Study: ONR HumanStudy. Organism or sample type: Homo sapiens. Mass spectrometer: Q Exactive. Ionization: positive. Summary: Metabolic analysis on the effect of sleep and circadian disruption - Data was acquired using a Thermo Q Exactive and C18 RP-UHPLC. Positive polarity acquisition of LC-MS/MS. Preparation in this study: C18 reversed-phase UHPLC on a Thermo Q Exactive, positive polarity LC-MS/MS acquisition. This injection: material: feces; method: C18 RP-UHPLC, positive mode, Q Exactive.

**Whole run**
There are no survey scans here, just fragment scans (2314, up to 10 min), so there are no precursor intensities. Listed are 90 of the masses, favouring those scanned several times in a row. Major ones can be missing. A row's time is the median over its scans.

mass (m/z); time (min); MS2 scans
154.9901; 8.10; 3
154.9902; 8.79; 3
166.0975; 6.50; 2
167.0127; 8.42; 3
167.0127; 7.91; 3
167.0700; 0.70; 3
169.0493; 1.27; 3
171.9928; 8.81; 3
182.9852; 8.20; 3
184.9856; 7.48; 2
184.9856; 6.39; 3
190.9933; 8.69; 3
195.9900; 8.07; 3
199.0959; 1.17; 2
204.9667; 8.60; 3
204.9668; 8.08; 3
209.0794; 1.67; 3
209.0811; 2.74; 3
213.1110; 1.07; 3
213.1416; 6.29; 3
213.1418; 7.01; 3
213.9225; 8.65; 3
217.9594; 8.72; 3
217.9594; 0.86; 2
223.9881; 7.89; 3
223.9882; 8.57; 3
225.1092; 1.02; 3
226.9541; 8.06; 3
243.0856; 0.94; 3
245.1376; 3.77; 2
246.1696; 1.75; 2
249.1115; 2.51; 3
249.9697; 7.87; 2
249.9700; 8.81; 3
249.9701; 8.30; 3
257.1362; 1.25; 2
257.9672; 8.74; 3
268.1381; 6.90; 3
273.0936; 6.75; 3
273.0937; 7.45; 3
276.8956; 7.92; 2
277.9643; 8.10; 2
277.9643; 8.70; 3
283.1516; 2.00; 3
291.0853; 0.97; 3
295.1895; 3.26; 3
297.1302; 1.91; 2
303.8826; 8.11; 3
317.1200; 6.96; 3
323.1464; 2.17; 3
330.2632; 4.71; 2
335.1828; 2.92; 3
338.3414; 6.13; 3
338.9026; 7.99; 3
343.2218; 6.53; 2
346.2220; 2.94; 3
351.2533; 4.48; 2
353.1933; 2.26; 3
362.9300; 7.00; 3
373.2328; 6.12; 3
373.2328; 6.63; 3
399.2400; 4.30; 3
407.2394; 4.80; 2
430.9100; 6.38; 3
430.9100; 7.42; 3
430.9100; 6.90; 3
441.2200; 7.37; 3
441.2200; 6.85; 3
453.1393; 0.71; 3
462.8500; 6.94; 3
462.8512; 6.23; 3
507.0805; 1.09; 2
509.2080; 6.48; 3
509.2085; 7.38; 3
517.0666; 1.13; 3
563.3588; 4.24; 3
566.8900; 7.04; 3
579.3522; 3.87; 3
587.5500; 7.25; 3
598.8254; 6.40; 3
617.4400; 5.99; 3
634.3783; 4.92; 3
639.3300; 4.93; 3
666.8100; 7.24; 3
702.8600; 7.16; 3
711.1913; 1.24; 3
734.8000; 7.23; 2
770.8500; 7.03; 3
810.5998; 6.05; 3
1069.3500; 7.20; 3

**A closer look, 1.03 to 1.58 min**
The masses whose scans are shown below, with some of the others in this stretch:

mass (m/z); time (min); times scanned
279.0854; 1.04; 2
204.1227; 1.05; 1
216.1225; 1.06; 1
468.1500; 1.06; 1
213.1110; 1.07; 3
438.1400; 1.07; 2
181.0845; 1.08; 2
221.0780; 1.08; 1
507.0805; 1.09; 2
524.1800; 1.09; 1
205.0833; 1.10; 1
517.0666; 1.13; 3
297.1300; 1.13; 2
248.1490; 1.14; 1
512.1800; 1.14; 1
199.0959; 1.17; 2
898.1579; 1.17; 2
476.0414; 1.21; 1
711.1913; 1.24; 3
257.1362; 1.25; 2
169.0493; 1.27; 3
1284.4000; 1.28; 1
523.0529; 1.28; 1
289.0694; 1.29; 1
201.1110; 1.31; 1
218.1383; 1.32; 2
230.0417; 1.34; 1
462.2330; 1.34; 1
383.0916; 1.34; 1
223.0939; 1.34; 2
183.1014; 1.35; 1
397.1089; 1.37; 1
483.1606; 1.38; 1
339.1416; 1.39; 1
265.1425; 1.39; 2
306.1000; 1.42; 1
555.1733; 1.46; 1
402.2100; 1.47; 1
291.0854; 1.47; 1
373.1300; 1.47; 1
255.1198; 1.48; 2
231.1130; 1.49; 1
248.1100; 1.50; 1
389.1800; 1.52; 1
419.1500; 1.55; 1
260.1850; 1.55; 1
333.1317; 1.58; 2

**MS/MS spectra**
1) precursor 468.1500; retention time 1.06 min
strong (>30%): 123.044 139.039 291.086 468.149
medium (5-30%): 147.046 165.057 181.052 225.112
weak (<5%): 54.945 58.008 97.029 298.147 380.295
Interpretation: Ion formula C21H26NO11+; adduct and structure open. Confidence 0.98. Likely class: Flavonoids.
Peak formulas, by exact mass: m/z 468.149 precursor; m/z 291.086 C15H15O6+; m/z 225.112 C12H17O4+; m/z 181.052 C12H7NO+•; m/z 165.057 C12H7N+•; m/z 139.039 C7H7O3+; m/z 123.044 C7H7O2+; m/z 97.029 C5H5O2+

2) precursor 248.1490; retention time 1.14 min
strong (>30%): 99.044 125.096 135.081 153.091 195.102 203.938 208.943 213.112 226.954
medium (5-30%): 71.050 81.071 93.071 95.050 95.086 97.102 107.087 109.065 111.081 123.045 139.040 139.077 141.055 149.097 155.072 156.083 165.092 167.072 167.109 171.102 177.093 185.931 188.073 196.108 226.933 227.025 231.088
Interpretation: C11H22NO5+; most likely C11H18O5 as [M+NH4]+. No structure assigned. Confidence 0.94.
Peak formulas, by exact mass: m/z 213.112 C11H17O4+ (H2O + NH3 lost); m/z 195.102 C11H15O3+ (2 H2O + NH3 lost); m/z 171.102 C9H15O3+ (C2H7NO2 lost); m/z 153.091 C9H13O2+; m/z 149.097 C10H13O+; m/z 123.045 C7H7O2+; m/z 111.081 C7H11O+; m/z 109.065 C7H9O+; m/z 107.087 C8H11+; m/z 99.044 C5H7O2+; m/z 97.102 C7H13+; m/z 95.086 C7H11+; m/z 95.050 C6H7O+; m/z 93.071 C7H9+; m/z 81.071 C6H9+; m/z 71.050 C4H7O+

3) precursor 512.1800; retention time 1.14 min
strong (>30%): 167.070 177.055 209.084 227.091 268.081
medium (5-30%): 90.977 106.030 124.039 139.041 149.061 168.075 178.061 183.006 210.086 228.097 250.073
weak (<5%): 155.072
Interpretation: C23H30NO12+; most likely C23H29NO12 as [M+H]+. No structure assigned. Confidence 0.97.
Peak formulas, by exact mass: m/z 268.081 C12H14NO6+; m/z 227.091 C11H15O5+; m/z 209.084 C14H11NO+•; m/z 177.055 C10H9O3+; m/z 167.070 C9H11O3+; m/z 124.039 C6H6NO2+; m/z 106.030 C6H4NO+

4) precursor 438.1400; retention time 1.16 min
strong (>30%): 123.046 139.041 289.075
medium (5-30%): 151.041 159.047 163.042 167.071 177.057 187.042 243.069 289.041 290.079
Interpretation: Ion formula C20H24NO10+; adduct and structure open. Confidence 1.00. Likely class: Flavonoids.
Peak formulas, by exact mass: m/z 289.075 C18H11NO3+•; m/z 167.071 C9H11O3+

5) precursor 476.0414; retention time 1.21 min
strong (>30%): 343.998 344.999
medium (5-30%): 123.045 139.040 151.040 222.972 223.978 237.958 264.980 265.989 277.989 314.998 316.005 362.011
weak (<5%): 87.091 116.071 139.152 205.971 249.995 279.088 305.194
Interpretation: Losses from the precursor: C5H8O4 to 343.998. Small ions: 123.045 C7H7O2+. Formula: undetermined. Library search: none.

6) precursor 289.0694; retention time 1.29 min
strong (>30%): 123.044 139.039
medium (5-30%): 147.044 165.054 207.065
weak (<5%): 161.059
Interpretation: C15H13O6+; most likely C15H12O6 as [M+H]+. No structure assigned. Confidence 0.80. Likely class: Flavonoids.
Peak formulas, by exact mass: m/z 207.065 C11H11O4+ (C4H2O2 lost); m/z 165.054 C9H9O3+; m/z 161.059 C10H9O2+; m/z 147.044 C9H7O2+; m/z 139.039 C7H7O3+; m/z 123.044 C7H7O2+
Structure candidates, most likely first: O=C1C=CC(C2Oc3cc(O)cc(O)c3CC2O)=CC1=O as [M+H]+, p=0.18; Epigallocatechin, Oc1cc(O)c2c(c1)OC(c1cc(O)c(O)c(O)c1)C(O)C2 as [M+H-H2O]+, p=0.05; Oc1ccc2c(c1)OC1c3c(O)cc(O)cc3OC2C1O as [M+H]+, p=0.03; other, p=0.74

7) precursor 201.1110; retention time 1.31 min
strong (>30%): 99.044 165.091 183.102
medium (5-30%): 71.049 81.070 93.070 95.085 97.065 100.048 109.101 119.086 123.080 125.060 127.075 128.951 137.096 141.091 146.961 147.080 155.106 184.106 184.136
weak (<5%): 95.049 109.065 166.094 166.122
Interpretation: Ion formula C10H17O4+; adduct and structure open. A better scan would help confirm this. Confidence 0.96.
Peak formulas, by exact mass: m/z 183.102 C10H15O3+ (H2O lost); m/z 165.091 C10H13O2+ (2 H2O lost); m/z 155.106 C9H15O2+ (CH2O2 lost); m/z 147.080 C10H11O+ (3 H2O lost); m/z 141.091 C8H13O2+ (C2H4O2 lost); m/z 137.096 C9H13O+ (CH2O2 + H2O lost); m/z 127.075 C7H11O2+ (C3H6O2 lost); m/z 125.060 C7H9O2+ (C3H8O2 lost); m/z 119.086 C9H11+; m/z 109.101 C8H13+ (C2H4O4 lost); m/z 109.065 C7H9O+ (C3H8O3 lost); m/z 99.044 C5H7O2+; m/z 97.065 C6H9O+; m/z 95.085 C7H11+; m/z 95.049 C6H7O+; m/z 93.070 C7H9+; m/z 81.070 C6H9+; m/z 71.049 C4H7O+

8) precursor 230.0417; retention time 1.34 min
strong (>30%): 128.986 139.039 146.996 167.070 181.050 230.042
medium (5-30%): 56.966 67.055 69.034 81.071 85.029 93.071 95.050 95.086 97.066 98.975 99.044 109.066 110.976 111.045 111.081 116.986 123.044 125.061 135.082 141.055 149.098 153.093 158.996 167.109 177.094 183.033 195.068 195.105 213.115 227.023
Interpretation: Small ions: 95.050 C6H7O+, 85.029 C4H5O2+, 69.034 C4H5O+, 67.055 C5H7+. Formula: undetermined. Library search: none.

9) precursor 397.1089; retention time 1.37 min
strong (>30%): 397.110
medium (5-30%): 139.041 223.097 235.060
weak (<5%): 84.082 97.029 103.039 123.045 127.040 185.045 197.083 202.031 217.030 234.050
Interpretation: Small ions: 103.039 C4H7O3+, 84.082 C5H10N+. Commonly read as 84.082 (lysine or pipecolate immonium), though other structures fit. Formula: undetermined. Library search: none.

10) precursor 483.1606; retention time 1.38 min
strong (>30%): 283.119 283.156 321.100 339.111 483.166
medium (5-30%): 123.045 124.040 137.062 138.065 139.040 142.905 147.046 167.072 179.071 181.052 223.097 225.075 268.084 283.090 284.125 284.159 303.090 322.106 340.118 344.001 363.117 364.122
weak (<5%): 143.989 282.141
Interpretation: Small ions: 124.040 C6H6NO2+, 123.045 C7H7O2+. Formula: undetermined. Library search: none.

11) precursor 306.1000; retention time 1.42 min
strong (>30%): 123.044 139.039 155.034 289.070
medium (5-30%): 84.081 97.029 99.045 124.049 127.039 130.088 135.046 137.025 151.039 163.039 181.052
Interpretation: Small ions: 99.045 C5H7O2+, 97.029 C5H5O2+, 84.081 C5H10N+. Formula: undetermined. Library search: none.

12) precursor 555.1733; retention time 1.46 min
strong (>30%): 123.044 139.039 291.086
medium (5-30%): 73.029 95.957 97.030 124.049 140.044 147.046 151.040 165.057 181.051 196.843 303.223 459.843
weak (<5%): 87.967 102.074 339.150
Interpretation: Small ions: 97.030 C5H5O2+, 73.029 C3H5O2+. Formula: undetermined. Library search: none.

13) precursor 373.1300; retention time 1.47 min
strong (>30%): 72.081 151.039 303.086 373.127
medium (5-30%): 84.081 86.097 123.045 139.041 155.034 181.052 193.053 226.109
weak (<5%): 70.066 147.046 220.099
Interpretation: Small ions: 86.097 C5H12N+, 84.081 C5H10N+, 72.081 C4H10N+. Formula: undetermined. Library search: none.

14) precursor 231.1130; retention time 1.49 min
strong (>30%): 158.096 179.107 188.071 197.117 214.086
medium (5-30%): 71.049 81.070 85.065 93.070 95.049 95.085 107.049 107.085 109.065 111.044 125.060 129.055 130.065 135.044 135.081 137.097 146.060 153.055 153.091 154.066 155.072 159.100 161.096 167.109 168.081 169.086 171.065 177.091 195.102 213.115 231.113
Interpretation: Likely Tetrahydroharman-3-carboxylic acid, CC1NC(C(=O)O)Cc2c1[nH]c1ccccc21 (C13H14N2O2, [M+H]+). Confidence 0.76.
Peak formulas, by exact mass: m/z 231.113 precursor; m/z 214.086 C13H12NO2+ (NH3 lost); m/z 188.071 C11H10NO2+ (C2H5N lost); m/z 177.091 C11H13O2+ (C2H2N2 lost); m/z 168.081 C12H10N+ (CH5NO2 lost); m/z 161.096 C11H13O+ (C2H2N2O lost); m/z 158.096 C11H12N+ (C2H3NO2 lost); m/z 154.066 C11H8N+ (C2H7NO2 lost); m/z 153.091 C9H13O2+ (C4H2N2 lost); m/z 146.060 C9H8NO+ (C4H7NO lost); m/z 137.097 C9H13O+ (C4H2N2O lost); m/z 135.044 C8H7O2+ (C5H8N2 lost); m/z 130.065 C9H8N+ indolylmethyl (quinolinium); m/z 125.060 C7H9O2+; m/z 111.044 C6H7O2+; m/z 109.065 C7H9O+; m/z 107.085 C8H11+; m/z 107.049 C7H7O+; m/z 95.085 C7H11+; m/z 95.049 C6H7O+; m/z 93.070 C7H9+; m/z 85.065 C5H9O+; m/z 81.070 C6H9+; m/z 71.049 C4H7O+
Structure candidates for C13H14N2O2 [M+H]+, most likely first: Tetrahydroharman-3-carboxylic acid, CC1NC(C(=O)O)Cc2c1[nH]c1ccccc21, p=0.76; CC1c2c([nH]c3ccccc23)CNC1C(=O)O, p=0.06; other, p=0.18

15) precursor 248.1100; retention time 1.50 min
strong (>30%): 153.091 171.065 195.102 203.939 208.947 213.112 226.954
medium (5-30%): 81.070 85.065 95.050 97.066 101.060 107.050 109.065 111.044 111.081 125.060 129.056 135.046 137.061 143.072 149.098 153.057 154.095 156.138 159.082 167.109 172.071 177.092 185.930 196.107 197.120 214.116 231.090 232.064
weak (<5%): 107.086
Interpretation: Small ions: 111.081 C7H11O+, 97.066 C6H9O+, 95.050 C6H7O+, 85.065 C5H9O+, 81.070 C6H9+. Formula: undetermined. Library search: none.

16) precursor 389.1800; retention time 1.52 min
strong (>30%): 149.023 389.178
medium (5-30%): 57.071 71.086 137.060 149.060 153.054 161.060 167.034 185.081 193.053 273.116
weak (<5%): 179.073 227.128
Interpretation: Small ions: 71.086 C5H11+, 57.071 C4H9+. Formula: undetermined. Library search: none.

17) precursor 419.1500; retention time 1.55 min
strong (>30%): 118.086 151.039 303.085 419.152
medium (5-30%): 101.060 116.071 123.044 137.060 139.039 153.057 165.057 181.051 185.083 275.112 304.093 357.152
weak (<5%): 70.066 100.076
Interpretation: Ion formula probably C16H28NaO11+. Confidence 0.62.
Peak formulas, by exact mass: m/z 419.152 precursor; m/z 357.152 C15H26NaO8+ (CH2O3 lost); m/z 151.039 C8H7O3+; m/z 139.039 C7H7O3+; m/z 137.060 C8H9O2+; m/z 123.044 C7H7O2+; m/z 101.060 C5H9O2+

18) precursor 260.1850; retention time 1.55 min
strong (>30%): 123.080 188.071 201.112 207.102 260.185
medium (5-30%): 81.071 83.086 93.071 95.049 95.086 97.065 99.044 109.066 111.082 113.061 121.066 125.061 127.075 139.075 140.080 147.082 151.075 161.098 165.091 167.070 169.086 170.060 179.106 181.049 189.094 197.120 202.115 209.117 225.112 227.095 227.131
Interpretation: Ion formula probably C13H26NO4+.

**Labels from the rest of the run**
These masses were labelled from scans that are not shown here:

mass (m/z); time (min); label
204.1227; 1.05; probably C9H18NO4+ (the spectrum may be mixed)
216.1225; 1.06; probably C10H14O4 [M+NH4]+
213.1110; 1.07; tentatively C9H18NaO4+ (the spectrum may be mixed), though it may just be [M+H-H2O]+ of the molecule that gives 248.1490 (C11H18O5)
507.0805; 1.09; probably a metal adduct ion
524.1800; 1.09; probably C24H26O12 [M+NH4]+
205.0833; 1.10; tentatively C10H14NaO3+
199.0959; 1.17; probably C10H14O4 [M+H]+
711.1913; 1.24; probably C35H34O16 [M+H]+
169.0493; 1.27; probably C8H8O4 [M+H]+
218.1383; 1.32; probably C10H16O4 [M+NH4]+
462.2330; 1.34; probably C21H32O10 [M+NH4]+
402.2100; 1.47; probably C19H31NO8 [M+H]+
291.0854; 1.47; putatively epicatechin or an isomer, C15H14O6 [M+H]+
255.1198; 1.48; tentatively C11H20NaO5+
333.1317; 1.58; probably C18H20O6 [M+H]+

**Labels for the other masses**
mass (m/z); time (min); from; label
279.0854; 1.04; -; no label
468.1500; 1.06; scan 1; C21H26NO11+
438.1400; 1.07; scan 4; C20H24NO10+
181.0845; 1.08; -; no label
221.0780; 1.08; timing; probably [M+Na]+ of the molecule that gives 216.1225 (C10H14O4)
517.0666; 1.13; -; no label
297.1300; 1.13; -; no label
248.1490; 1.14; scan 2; probably C11H18O5 [M+NH4]+
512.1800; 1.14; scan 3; probably C23H29NO12 [M+H]+
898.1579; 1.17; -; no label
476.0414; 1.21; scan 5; no label
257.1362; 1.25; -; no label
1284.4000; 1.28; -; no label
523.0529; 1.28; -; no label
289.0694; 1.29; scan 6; probably C15H12O6 [M+H]+
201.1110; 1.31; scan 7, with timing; probably [M+H]+ of the molecule that gives 218.1383 (C10H16O4)
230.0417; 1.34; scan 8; no label
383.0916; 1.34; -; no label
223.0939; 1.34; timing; probably [M+Na]+ of the molecule that gives 218.1383 (C10H16O4)
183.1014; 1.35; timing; probably [M+H-H2O]+ of the molecule that gives 218.1383 (C10H16O4)
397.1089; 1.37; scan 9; no label
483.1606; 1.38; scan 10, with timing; probably [M+K]+ of the molecule that gives 462.2330 (C21H32O10)
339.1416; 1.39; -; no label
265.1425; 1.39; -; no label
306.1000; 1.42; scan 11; no label
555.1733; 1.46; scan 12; no label
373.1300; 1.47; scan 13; no label
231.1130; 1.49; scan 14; likely Tetrahydroharman-3-carboxylic acid, C13H14N2O2 [M+H]+
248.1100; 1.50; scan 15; no label
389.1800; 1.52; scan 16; no label
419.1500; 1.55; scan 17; tentatively C16H28NaO11+
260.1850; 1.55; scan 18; tentatively C13H26NO4+

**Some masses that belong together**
- At 1.06 min, 2 masses probably come from one molecule, C10H14O4: 216.1225 [M+NH4]+ and 221.0780 [M+Na]+.
- At 1.32 min, 4 masses probably come from one molecule, C10H16O4: 218.1383 [M+NH4]+, 201.1110 [M+H]+, 223.0939 [M+Na]+ and 183.1014 [M+H-H2O]+.
- At 1.34 min, 2 masses probably come from one molecule, C21H32O10: 462.2330 [M+NH4]+ and 483.1606 [M+K]+.